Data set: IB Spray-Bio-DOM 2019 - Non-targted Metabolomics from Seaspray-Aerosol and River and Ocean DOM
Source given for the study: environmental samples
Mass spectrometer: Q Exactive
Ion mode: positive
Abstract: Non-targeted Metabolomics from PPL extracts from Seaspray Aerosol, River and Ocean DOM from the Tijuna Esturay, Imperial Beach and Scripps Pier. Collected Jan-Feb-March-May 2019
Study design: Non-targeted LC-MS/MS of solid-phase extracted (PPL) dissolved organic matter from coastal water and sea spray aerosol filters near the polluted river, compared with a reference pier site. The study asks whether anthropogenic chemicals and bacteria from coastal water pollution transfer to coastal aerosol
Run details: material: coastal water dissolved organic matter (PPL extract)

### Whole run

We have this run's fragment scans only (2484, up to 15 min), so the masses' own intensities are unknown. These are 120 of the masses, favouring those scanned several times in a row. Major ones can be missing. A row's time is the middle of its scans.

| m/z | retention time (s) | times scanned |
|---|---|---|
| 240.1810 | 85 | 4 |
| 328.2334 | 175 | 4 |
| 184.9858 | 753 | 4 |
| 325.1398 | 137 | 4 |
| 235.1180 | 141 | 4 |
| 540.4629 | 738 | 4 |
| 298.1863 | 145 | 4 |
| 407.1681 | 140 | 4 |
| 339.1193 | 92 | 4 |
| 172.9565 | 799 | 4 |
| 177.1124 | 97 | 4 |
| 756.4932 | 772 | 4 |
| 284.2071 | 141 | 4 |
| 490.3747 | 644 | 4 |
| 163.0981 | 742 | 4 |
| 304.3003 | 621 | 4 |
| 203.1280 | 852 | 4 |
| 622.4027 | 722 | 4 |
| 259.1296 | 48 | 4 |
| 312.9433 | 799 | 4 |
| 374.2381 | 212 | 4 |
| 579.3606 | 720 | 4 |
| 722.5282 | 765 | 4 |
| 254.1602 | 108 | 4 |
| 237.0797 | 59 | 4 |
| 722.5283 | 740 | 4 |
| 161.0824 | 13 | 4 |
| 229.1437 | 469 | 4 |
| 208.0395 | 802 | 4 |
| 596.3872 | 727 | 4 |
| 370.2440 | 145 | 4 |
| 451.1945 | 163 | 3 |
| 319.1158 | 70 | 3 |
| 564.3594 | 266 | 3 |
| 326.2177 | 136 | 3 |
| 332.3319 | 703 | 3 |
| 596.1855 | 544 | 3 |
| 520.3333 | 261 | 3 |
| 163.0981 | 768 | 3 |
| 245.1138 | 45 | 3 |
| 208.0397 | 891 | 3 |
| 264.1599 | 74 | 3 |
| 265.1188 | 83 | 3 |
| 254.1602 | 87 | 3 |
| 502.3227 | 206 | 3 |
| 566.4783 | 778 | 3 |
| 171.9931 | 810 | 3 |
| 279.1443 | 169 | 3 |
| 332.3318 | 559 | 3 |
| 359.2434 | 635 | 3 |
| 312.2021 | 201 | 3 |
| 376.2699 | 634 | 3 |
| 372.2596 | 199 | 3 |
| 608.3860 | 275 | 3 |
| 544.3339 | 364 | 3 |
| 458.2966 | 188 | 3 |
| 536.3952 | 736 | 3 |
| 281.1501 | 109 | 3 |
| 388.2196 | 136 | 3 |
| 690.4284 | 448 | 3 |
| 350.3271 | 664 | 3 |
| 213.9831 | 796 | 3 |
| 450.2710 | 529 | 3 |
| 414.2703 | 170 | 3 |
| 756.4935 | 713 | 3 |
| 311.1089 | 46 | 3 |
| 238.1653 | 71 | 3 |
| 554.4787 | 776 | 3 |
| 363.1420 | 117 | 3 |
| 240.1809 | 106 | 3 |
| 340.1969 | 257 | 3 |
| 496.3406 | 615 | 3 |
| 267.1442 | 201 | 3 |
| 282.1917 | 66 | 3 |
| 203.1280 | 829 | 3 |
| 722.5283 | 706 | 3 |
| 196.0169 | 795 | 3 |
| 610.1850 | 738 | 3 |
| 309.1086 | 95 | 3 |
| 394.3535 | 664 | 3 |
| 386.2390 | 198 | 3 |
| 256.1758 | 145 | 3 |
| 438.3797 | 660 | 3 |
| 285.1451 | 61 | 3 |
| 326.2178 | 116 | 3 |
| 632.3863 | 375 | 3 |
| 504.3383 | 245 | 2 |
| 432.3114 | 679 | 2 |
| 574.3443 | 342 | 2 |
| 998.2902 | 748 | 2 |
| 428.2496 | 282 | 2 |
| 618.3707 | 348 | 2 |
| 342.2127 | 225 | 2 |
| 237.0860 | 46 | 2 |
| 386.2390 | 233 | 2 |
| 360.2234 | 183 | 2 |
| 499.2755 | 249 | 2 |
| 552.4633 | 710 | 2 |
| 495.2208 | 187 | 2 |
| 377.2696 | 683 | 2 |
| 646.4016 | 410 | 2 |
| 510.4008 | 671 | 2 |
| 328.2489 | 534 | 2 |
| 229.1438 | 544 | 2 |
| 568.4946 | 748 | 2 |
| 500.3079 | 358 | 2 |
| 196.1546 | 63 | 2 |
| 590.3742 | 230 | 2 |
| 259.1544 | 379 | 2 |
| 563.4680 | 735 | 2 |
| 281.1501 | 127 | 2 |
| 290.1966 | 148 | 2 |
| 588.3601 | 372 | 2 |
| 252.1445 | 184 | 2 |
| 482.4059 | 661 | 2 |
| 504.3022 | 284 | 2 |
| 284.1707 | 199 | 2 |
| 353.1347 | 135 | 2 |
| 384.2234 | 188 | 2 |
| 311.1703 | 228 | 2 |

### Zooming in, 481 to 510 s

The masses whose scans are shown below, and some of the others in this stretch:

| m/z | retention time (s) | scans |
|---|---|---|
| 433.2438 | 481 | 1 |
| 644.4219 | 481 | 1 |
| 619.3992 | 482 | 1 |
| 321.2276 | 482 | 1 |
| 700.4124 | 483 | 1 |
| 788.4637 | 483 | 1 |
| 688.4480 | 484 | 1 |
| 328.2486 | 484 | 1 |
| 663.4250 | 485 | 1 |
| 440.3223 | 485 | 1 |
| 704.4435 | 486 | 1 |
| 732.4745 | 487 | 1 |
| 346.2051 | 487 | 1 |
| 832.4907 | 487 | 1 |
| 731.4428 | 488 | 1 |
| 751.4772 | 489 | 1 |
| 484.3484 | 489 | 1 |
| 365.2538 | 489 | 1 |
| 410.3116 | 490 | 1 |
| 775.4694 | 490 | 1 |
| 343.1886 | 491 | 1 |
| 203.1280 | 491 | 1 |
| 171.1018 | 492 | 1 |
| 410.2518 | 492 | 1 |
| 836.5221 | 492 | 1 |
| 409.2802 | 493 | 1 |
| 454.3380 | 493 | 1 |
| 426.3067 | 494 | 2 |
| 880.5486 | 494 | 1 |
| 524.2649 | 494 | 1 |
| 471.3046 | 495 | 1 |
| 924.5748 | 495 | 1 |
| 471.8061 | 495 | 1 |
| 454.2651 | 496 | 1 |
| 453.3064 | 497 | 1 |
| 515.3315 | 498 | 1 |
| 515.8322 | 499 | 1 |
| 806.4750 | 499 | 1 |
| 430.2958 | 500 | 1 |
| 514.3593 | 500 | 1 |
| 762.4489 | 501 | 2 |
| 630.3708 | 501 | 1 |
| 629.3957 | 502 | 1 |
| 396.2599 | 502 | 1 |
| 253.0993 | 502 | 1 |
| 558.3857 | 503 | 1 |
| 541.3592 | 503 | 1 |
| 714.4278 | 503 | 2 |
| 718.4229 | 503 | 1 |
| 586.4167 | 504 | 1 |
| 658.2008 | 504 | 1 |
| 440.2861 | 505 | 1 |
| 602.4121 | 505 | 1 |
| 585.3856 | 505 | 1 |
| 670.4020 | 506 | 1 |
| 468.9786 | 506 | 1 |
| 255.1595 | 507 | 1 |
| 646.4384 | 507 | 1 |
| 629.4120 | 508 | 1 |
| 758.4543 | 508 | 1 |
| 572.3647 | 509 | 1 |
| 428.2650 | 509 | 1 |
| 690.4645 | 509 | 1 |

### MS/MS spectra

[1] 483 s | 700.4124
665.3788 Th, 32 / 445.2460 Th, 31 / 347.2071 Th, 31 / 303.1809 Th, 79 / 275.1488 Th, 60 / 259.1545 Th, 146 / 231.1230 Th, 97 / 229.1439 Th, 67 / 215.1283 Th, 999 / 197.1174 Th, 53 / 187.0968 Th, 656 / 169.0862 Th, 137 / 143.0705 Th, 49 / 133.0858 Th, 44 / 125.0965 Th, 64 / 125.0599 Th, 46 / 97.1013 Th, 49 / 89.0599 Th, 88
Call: Ion C32H62NO15+, likely [M+NH4]+ of C32H58O15; structure open.
Peak formulas, by exact mass:
- 89.0599 C4H9O2+
- 97.1013 C7H13+
- 125.0599 C7H9O2+
- 125.0965 C8H13O+
- 143.0705 C7H11O3+
- 169.0862 C9H13O3+
- 187.0968 C9H15O4+
- 197.1174 C11H17O3+
- 215.1283 C11H19O4+
- 229.1439 C12H21O4+
- 231.1230 C11H19O5+
- 259.1545 C13H23O5+
- 275.1488 C13H23O6+
- 303.1809 C15H27O6+

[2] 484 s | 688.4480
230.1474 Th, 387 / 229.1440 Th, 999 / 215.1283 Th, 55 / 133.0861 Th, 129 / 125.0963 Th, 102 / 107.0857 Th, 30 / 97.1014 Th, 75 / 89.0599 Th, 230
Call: Ion C32H66NO14+, likely [M+NH4]+ of C32H62O14; structure open.
Peak formulas, by exact mass:
- 89.0599 C4H9O2+
- 97.1014 C7H13+
- 125.0963 C8H13O+
- 215.1283 C11H19O4+
- 229.1440 C12H21O4+

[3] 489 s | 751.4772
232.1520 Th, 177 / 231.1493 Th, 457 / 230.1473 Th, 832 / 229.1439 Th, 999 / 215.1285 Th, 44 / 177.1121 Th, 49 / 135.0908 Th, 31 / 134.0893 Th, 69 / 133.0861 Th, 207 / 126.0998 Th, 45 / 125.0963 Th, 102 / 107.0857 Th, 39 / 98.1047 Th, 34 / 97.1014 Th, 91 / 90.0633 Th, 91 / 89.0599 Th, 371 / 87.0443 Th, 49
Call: By mass alone: 125.0963 C8H13O+, 97.1014 C7H13+, 89.0599 C4H9O2+. No confident formula. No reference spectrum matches.

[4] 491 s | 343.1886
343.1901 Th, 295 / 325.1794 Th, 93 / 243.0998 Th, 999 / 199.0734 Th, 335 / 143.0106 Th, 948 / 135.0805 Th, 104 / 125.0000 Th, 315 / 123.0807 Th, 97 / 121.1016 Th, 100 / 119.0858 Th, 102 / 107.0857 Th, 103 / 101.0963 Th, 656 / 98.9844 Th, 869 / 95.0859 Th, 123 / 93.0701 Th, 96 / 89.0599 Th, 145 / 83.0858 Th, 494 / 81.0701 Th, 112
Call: [M+H]+ of C14H31O7P; best candidate, uncertain: bis(2-butoxyethyl) 2-hydroxyethyl phosphate, CCCCOCCOP(=O)(OCCO)OCCOCCCC. Likely class: Organic phosphoric acids and derivatives.
Peak formulas, by exact mass:
- 81.0701 C6H9+
- 83.0858 C6H11+
- 89.0599 C4H9O2+
- 93.0701 C7H9+
- 95.0859 C7H11+
- 98.9844 H4O4P+
- 101.0963 C6H13O+
- 107.0857 C8H11+
- 119.0858 C9H11+
- 121.1016 C9H13+
- 123.0807 C8H11O+
- 125.0000 C2H6O4P+
- 135.0805 C9H11O+
- 143.0106 C2H8O5P+
- 199.0734 C6H16O5P+ (loss of C8H16O2)
- 243.0998 C8H20O6P+ (loss of C6H12O)
- 343.1901 precursor
Candidates for C14H31O7P [M+H]+, with the chance of each:
- bis(2-butoxyethyl) 2-hydroxyethyl phosphate, CCCCOCCOP(=O)(OCCO)OCCOCCCC, p=0.60
- CCCCOCCOCCOP(=O)(O)OCCOCCCC (in silico), p=0.05
- other, p=0.35

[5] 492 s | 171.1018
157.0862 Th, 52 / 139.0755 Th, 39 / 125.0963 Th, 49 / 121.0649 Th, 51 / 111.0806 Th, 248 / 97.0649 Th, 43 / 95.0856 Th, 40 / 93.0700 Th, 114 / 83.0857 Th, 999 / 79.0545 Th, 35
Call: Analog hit: Vanylglycol | COc1cc(C(O)CO)ccc1O | [M+H-H2O]+ | delta +4.0313 | +H4. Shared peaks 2, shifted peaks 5. That gives C9H15O3+. The link is tentative.
Peak formulas, by exact mass:
- 79.0545 C6H7+ (loss of C3H8O3)
- 83.0857 C6H11+ (loss of C3H4O3)
- 93.0700 C7H9+ (loss of C2H6O3)
- 95.0856 C7H11+ (loss of C2H4O3)
- 97.0649 C6H9O+ (loss of C3H6O2)
- 111.0806 C7H11O+ (loss of C2H4O2)
- 121.0649 C8H9O+
- 125.0963 C8H13O+ (loss of CH2O2)
- 139.0755 C8H11O2+ (loss of CH4O)

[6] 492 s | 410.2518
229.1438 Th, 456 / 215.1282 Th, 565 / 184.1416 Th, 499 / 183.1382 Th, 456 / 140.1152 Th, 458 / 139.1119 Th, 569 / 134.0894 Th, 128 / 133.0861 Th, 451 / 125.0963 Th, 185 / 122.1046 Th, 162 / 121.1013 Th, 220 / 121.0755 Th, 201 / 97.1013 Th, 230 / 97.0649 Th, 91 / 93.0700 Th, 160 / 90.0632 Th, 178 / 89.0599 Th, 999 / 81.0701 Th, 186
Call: By mass alone: 139.1119 C9H15O+, 125.0963 C8H13O+, 121.1013 C9H13+, 97.1013 C7H13+, 97.0649 C6H9O+, 93.0700 C7H9+, 89.0599 C4H9O2+, 81.0701 C6H9+. No confident formula. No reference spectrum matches.

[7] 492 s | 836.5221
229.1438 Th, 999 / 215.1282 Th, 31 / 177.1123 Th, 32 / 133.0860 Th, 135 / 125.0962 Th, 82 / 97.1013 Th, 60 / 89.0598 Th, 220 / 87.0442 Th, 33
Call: Ion C38H78NO18+, likely [M+NH4]+ of C38H74O18; structure open.
Peak formulas, by exact mass:
- 89.0598 C4H9O2+
- 97.1013 C7H13+
- 125.0962 C8H13O+
- 229.1438 C12H21O4+
Candidates for C38H74O18 [M+NH4]+, with the chance of each:
- COC(=O)CCCCCCCC(=O)OCCOCCOCCOCCOCCOCCOCCOCCOCCOCCOCCOCCOCCOCCO (in silico), p=0.14
- O=C(O)CCCCCCCCC(=O)OCCOCCOCCOCCOCCOCCOCCOCCOCCOCCOCCOCCOCCOCCO (in silico), p=0.04
- other, p=0.82

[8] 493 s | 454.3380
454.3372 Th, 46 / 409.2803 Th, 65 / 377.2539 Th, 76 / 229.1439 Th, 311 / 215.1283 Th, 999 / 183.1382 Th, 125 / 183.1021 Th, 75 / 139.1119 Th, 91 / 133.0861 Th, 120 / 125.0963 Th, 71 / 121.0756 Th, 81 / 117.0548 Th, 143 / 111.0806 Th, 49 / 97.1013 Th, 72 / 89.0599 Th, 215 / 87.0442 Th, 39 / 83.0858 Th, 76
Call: Ion C22H48NO8+, likely [M+NH4]+ of C22H44O8; structure open.
Peak formulas, by exact mass:
- 83.0858 C6H11+
- 89.0599 C4H9O2+
- 97.1013 C7H13+
- 111.0806 C7H11O+
- 117.0548 C5H9O3+
- 125.0963 C8H13O+
- 139.1119 C9H15O+
- 183.1021 C10H15O3+
- 183.1382 C11H19O2+
- 215.1283 C11H19O4+
- 229.1439 C12H21O4+
- 377.2539 C19H37O7+
- 409.2803 C20H41O8+ (loss of C2H7N)
- 454.3372 precursor

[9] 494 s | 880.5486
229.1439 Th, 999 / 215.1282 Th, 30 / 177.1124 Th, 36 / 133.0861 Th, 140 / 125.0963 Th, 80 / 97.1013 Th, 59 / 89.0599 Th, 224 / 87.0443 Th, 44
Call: Ion C40H82NO19+, likely [M+NH4]+ of C40H78O19; structure open.
Peak formulas, by exact mass:
- 87.0443 C4H7O2+
- 89.0599 C4H9O2+
- 97.1013 C7H13+
- 125.0963 C8H13O+
- 229.1439 C12H21O4+
Candidates for C40H78O19 [M+NH4]+, with the chance of each:
- COC(=O)CCCCCCCC(=O)OCCOCCOCCOCCOCCOCCOCCOCCOCCOCCOCCOCCOCCOCCOCCO (in silico), p=0.12
- O=C(O)CCCCCCCCC(=O)OCCOCCOCCOCCOCCOCCOCCOCCOCCOCCOCCOCCOCCOCCOCCO (in silico), p=0.03
- other, p=0.85

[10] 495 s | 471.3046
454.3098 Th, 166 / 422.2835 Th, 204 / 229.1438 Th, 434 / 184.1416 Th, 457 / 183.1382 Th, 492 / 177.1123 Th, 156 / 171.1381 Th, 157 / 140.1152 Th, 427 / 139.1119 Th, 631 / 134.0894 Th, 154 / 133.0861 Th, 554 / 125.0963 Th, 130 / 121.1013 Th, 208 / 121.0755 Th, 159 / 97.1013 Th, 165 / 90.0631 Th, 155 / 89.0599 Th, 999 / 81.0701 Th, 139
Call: By mass alone: 171.1381 C10H19O2+, 139.1119 C9H15O+, 125.0963 C8H13O+, 121.1013 C9H13+, 97.1013 C7H13+, 89.0599 C4H9O2+, 81.0701 C6H9+. No confident formula. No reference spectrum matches.

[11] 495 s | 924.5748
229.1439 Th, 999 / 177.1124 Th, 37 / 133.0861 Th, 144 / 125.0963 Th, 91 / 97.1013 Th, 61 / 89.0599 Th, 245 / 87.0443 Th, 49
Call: By mass alone: 125.0963 C8H13O+, 97.1013 C7H13+, 89.0599 C4H9O2+. No confident formula. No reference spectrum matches.

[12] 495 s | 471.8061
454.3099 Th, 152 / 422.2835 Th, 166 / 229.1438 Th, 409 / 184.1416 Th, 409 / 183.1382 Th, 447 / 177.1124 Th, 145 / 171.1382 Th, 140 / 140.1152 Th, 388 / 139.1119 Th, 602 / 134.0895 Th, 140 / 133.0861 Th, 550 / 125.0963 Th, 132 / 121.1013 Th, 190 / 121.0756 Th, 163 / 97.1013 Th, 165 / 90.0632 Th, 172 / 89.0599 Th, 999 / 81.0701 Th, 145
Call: By mass alone: 171.1382 C10H19O2+, 139.1119 C9H15O+, 125.0963 C8H13O+, 121.1013 C9H13+, 97.1013 C7H13+, 89.0599 C4H9O2+, 81.0701 C6H9+. No confident formula. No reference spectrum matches.

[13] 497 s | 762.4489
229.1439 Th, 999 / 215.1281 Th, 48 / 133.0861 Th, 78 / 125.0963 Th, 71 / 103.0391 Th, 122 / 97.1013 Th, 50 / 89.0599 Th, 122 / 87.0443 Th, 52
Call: By mass alone: 125.0963 C8H13O+, 103.0391 C4H7O3+, 97.1013 C7H13+, 89.0599 C4H9O2+, 87.0443 C4H7O2+. No confident formula. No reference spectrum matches.

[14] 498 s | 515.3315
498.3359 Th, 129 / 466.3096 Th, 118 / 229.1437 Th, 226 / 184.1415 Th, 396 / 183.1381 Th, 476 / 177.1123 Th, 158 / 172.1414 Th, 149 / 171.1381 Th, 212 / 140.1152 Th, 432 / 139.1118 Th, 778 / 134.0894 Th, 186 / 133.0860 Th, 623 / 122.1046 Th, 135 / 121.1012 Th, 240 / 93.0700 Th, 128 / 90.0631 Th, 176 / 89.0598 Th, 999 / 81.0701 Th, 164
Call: By mass alone: 171.1381 C10H19O2+, 139.1118 C9H15O+, 121.1012 C9H13+, 93.0700 C7H9+, 89.0598 C4H9O2+, 81.0701 C6H9+. No confident formula. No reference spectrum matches.

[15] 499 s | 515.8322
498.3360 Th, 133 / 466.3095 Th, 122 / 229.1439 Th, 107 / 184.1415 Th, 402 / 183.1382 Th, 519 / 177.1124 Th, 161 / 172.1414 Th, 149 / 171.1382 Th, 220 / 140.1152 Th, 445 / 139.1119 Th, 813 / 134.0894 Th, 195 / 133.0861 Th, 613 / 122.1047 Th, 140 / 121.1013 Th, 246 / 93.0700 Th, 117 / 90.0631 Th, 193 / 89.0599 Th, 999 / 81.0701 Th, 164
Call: By mass alone: 171.1382 C10H19O2+, 139.1119 C9H15O+, 121.1013 C9H13+, 93.0700 C7H9+, 89.0599 C4H9O2+, 81.0701 C6H9+. No confident formula. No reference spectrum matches.

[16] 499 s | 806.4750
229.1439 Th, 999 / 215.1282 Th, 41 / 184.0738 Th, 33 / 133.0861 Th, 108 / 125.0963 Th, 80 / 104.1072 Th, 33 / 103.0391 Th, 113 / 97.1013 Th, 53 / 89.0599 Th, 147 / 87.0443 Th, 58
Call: By mass alone: 125.0963 C8H13O+, 103.0391 C4H7O3+, 97.1013 C7H13+, 89.0599 C4H9O2+, 87.0443 C4H7O2+. No confident formula. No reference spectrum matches.

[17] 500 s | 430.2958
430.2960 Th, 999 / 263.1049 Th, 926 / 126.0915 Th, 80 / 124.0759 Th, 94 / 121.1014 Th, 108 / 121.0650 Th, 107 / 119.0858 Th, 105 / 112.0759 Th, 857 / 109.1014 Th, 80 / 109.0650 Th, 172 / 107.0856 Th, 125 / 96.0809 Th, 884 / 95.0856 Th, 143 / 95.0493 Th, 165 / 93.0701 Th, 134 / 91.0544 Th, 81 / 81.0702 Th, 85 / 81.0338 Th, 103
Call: The ion is C26H40NO4+.
Peak formulas, by exact mass:
- 81.0338 C5H5O+
- 81.0702 C6H9+
- 91.0544 C7H7+
- 93.0701 C7H9+
- 95.0493 C6H7O+
- 95.0856 C7H11+
- 96.0809 C6H10N+
- 107.0856 C8H11+
- 109.0650 C7H9O+
- 109.1014 C8H13+
- 112.0759 C6H10NO+
- 119.0858 C9H11+
- 121.0650 C8H9O+
- 121.1014 C9H13+
- 124.0759 C7H10NO+
- 126.0915 C7H12NO+
- 430.2960 precursor

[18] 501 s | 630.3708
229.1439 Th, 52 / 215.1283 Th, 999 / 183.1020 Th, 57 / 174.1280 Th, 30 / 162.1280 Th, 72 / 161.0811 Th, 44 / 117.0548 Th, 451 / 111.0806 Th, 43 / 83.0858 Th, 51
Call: Candidate ion formulas, none certain: C28H56NO14+ 0.73. If right, neutral C28H52O14, [M+NH4]+. Assuming C28H56NO14+: fragments: 229.1439 C12H21O4+, 215.1283 C11H19O4+, 183.1020 C10H15O3+, 162.1280 C11H16N+, 161.0811 C7H13O4+, 117.0548 C5H9O3+, 111.0806 C7H11O+, 83.0858 C6H11+. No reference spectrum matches.

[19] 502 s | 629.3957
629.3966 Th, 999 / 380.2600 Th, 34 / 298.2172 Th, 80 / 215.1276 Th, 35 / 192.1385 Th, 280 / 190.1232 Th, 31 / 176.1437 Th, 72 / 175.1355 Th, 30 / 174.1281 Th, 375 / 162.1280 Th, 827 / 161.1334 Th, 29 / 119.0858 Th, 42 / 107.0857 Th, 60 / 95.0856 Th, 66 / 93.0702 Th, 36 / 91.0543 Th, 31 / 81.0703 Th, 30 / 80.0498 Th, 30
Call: By mass alone: 174.1281 C12H16N+, 162.1280 C11H16N+, 119.0858 C9H11+, 107.0857 C8H11+, 95.0856 C7H11+. Candidate ion formulas, none certain: C39H53N2O5+ 0.45. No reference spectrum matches.

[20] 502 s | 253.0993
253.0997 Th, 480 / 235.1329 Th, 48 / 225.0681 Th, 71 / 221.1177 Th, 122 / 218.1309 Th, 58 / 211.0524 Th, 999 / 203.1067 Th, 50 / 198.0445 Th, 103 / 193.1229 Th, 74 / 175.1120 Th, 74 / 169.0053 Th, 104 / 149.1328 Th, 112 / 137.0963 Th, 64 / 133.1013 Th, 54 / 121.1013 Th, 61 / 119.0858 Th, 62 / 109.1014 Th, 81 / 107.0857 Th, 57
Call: Likely metal adduct ion.

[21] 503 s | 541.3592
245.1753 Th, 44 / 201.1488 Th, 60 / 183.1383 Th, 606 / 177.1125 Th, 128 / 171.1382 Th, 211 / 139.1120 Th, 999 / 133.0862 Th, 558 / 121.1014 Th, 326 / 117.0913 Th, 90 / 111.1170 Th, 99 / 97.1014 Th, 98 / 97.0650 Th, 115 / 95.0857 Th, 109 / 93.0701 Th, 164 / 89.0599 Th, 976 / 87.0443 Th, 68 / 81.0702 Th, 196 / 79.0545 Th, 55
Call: The ion is C26H53O11+.
Peak formulas, by exact mass:
- 79.0545 C6H7+
- 81.0702 C6H9+
- 87.0443 C4H7O2+
- 89.0599 C4H9O2+
- 93.0701 C7H9+
- 95.0857 C7H11+
- 97.0650 C6H9O+
- 97.1014 C7H13+
- 111.1170 C8H15+
- 117.0913 C6H13O2+
- 121.1014 C9H13+
- 139.1120 C9H15O+
- 171.1382 C10H19O2+
- 177.1125 C8H17O4+
- 183.1383 C11H19O2+
- 201.1488 C11H21O3+
- 245.1753 C13H25O4+

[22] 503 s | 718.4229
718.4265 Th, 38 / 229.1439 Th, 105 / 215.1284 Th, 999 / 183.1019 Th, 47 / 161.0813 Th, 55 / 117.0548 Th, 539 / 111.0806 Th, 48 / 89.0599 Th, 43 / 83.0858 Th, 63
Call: Ion C32H64NO16+, likely [M+NH4]+ of C32H60O16; structure open. Likely class: Carboxylic acids and derivatives.
Peak formulas, by exact mass:
- 83.0858 C6H11+
- 89.0599 C4H9O2+
- 111.0806 C7H11O+
- 117.0548 C5H9O3+
- 161.0813 C7H13O4+
- 183.1019 C10H15O3+
- 215.1284 C11H19O4+
- 229.1439 C12H21O4+
- 718.4265 precursor
Candidates for C32H60O16 [M+NH4]+, with the chance of each:
- COC(=O)COCCOCCOCCOCCOCCOCCOCCOCCOCCOCCOC(=O)CCCCCCCC(=O)O (in silico), p=0.10
- other, p=0.90

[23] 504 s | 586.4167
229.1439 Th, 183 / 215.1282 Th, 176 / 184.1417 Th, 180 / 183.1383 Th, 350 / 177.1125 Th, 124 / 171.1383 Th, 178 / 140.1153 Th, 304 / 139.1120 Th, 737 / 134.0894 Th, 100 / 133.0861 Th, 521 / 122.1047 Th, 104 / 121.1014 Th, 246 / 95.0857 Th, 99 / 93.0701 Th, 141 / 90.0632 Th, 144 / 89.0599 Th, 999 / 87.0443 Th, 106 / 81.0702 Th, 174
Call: Ion C28H60NO11+, likely [M+NH4]+ of C28H56O11; structure open. Likely class: Fatty Acyls. A better scan would help confirm this.
Peak formulas, by exact mass:
- 81.0702 C6H9+
- 87.0443 C4H7O2+
- 89.0599 C4H9O2+
- 93.0701 C7H9+
- 95.0857 C7H11+
- 121.1014 C9H13+
- 139.1120 C9H15O+
- 171.1383 C10H19O2+
- 177.1125 C8H17O4+
- 183.1383 C11H19O2+
- 215.1282 C11H19O4+
- 229.1439 C12H21O4+

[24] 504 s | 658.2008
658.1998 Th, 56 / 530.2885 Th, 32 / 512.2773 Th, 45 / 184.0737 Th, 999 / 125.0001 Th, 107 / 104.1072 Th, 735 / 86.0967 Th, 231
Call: By mass alone: 104.1072 C5H14NO+, 86.0967 C5H12N+. No confident formula. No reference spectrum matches.

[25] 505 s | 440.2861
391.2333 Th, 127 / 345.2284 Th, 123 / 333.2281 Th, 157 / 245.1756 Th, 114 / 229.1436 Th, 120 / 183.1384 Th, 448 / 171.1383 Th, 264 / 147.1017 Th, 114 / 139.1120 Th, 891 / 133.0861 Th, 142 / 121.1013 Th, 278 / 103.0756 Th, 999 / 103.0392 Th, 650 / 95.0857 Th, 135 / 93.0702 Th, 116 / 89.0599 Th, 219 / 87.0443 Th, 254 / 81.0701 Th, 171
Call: Ion C20H42NO9+, likely [M+NH4]+ of C20H38O9; structure open.
Peak formulas, by exact mass:
- 81.0701 C6H9+
- 87.0443 C4H7O2+
- 89.0599 C4H9O2+
- 93.0702 C7H9+
- 95.0857 C7H11+
- 103.0392 C4H7O3+
- 103.0756 C5H11O2+
- 121.1013 C9H13+
- 139.1120 C9H15O+
- 147.1017 C7H15O3+
- 171.1383 C10H19O2+
- 183.1384 C11H19O2+
- 229.1436 C12H21O4+
- 245.1756 C13H25O4+ (loss of C7H17NO5)
- 333.2281 C17H33O6+ (loss of C3H9NO3)
- 345.2284 C18H33O6+
- 391.2333 C19H35O8+

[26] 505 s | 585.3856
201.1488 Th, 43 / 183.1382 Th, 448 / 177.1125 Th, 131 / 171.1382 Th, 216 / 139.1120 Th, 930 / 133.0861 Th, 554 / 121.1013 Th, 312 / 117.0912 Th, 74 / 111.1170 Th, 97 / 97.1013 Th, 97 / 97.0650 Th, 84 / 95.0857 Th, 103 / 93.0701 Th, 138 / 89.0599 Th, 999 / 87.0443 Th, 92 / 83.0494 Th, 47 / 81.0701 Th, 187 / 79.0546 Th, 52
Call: The ion is C28H57O12+.
Peak formulas, by exact mass:
- 79.0546 C6H7+
- 81.0701 C6H9+
- 83.0494 C5H7O+
- 87.0443 C4H7O2+
- 89.0599 C4H9O2+
- 93.0701 C7H9+
- 95.0857 C7H11+
- 97.0650 C6H9O+
- 97.1013 C7H13+
- 111.1170 C8H15+
- 117.0912 C6H13O2+
- 121.1013 C9H13+
- 139.1120 C9H15O+
- 171.1382 C10H19O2+
- 177.1125 C8H17O4+
- 183.1382 C11H19O2+
- 201.1488 C11H21O3+

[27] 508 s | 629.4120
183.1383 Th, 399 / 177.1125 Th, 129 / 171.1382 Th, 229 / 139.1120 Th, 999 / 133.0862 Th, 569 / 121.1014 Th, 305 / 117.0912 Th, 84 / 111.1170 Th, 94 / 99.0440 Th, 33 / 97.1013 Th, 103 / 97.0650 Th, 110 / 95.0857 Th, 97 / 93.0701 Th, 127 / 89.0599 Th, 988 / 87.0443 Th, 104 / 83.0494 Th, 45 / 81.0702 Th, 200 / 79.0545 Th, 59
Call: The ion is C30H61O13+.
Peak formulas, by exact mass:
- 79.0545 C6H7+
- 81.0702 C6H9+
- 83.0494 C5H7O+
- 87.0443 C4H7O2+
- 89.0599 C4H9O2+
- 93.0701 C7H9+
- 95.0857 C7H11+
- 97.0650 C6H9O+
- 97.1013 C7H13+
- 111.1170 C8H15+
- 117.0912 C6H13O2+
- 121.1014 C9H13+
- 139.1120 C9H15O+
- 171.1382 C10H19O2+
- 177.1125 C8H17O4+
- 183.1383 C11H19O2+

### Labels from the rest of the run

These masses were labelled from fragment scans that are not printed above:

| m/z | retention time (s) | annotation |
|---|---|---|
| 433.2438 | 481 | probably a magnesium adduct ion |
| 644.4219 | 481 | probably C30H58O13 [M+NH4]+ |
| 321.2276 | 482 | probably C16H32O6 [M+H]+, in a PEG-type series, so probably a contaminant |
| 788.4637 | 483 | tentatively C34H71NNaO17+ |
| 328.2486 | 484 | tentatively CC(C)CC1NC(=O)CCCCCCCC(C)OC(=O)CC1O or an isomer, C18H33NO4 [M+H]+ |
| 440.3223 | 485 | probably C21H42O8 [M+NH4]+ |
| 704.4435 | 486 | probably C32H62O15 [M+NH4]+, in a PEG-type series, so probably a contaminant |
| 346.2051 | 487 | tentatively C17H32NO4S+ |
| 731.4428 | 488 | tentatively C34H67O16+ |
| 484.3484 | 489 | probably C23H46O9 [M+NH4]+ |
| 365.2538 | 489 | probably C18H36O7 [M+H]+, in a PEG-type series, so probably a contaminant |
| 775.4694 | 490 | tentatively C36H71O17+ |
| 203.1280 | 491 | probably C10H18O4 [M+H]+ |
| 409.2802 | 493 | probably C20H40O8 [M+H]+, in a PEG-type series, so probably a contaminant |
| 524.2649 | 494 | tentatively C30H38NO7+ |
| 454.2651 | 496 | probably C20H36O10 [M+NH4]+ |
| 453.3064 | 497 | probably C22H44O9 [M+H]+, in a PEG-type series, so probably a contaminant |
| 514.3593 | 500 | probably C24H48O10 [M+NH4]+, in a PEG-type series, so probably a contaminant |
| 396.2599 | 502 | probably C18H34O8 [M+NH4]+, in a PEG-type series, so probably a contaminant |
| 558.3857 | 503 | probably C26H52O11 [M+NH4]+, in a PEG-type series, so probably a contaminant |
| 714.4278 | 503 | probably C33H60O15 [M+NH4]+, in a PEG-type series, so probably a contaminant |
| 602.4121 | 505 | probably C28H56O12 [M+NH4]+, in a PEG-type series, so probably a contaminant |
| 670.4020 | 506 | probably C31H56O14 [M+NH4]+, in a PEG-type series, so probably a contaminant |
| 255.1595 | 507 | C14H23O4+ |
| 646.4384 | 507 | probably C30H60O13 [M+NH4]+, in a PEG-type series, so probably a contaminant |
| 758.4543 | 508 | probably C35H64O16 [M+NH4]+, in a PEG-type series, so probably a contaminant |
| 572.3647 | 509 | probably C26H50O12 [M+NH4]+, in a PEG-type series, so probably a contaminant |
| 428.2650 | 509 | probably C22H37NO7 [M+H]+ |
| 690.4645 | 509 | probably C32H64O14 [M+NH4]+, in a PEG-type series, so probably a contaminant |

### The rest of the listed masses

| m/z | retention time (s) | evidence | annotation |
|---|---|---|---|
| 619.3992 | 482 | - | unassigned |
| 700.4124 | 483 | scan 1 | probably C32H58O15 [M+NH4]+ |
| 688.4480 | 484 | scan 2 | probably C32H62O14 [M+NH4]+ |
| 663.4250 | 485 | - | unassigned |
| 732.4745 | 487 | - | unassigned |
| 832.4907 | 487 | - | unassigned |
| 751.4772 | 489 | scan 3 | unassigned |
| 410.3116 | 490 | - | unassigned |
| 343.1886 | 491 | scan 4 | tentatively bis(2-butoxyethyl) 2-hydroxyethyl phosphate, C14H31O7P [M+H]+, usually a lab contaminant |
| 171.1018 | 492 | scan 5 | C9H15O3+ |
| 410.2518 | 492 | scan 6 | unassigned |
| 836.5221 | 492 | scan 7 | probably C38H74O18 [M+NH4]+, in a PEG-type series, so probably a contaminant |
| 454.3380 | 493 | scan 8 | probably C22H44O8 [M+NH4]+ |
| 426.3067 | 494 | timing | probably [M+NH4]+ of the molecule that gives 409.2802 (C20H40O8), in a PEG-type series, so probably a contaminant |
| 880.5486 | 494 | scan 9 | probably C40H78O19 [M+NH4]+, in a PEG-type series, so probably a contaminant |
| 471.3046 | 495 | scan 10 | unassigned |
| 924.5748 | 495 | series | probably a PEG-type polymer or detergent, one of a series with steps of C2H4O |
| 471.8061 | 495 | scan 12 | unassigned |
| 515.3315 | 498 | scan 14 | unassigned |
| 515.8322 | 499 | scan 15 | unassigned |
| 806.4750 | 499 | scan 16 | unassigned |
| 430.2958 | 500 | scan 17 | C26H40NO4+ |
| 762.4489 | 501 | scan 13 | unassigned |
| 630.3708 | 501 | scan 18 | unassigned |
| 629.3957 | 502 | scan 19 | unassigned |
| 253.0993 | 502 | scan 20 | probably a metal adduct ion |
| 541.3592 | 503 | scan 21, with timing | probably [M+H]+ of the molecule that gives 558.3857 (C26H52O11), in a PEG-type series, so probably a contaminant |
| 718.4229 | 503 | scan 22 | probably C32H60O16 [M+NH4]+ |
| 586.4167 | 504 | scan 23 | probably C28H56O11 [M+NH4]+ |
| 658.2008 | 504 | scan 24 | unassigned |
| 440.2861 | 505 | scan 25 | probably C20H38O9 [M+NH4]+, in a PEG-type series, so probably a contaminant |
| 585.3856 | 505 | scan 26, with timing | probably [M+H]+ of the molecule that gives 602.4121 (C28H56O12), in a PEG-type series, so probably a contaminant |
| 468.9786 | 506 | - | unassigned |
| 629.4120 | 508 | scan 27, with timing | probably [M+H]+ of the molecule that gives 646.4384 (C30H60O13), in a PEG-type series, so probably a contaminant |

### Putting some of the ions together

- At 493 s, 2 masses probably come from one molecule, C20H40O8, in a PEG-type series, so probably a contaminant: 409.2802 [M+H]+ and 426.3067 [M+NH4]+.
- At 503 s, 2 masses probably come from one molecule, C26H52O11, in a PEG-type series, so probably a contaminant: 558.3857 [M+NH4]+ and 541.3592 [M+H]+.
- At 505 s, 2 masses probably come from one molecule, C28H56O12, in a PEG-type series, so probably a contaminant: 602.4121 [M+NH4]+ and 585.3856 [M+H]+.
- At 507 s, 2 masses probably come from one molecule, C30H60O13, in a PEG-type series, so probably a contaminant: 646.4384 [M+NH4]+ and 629.4120 [M+H]+.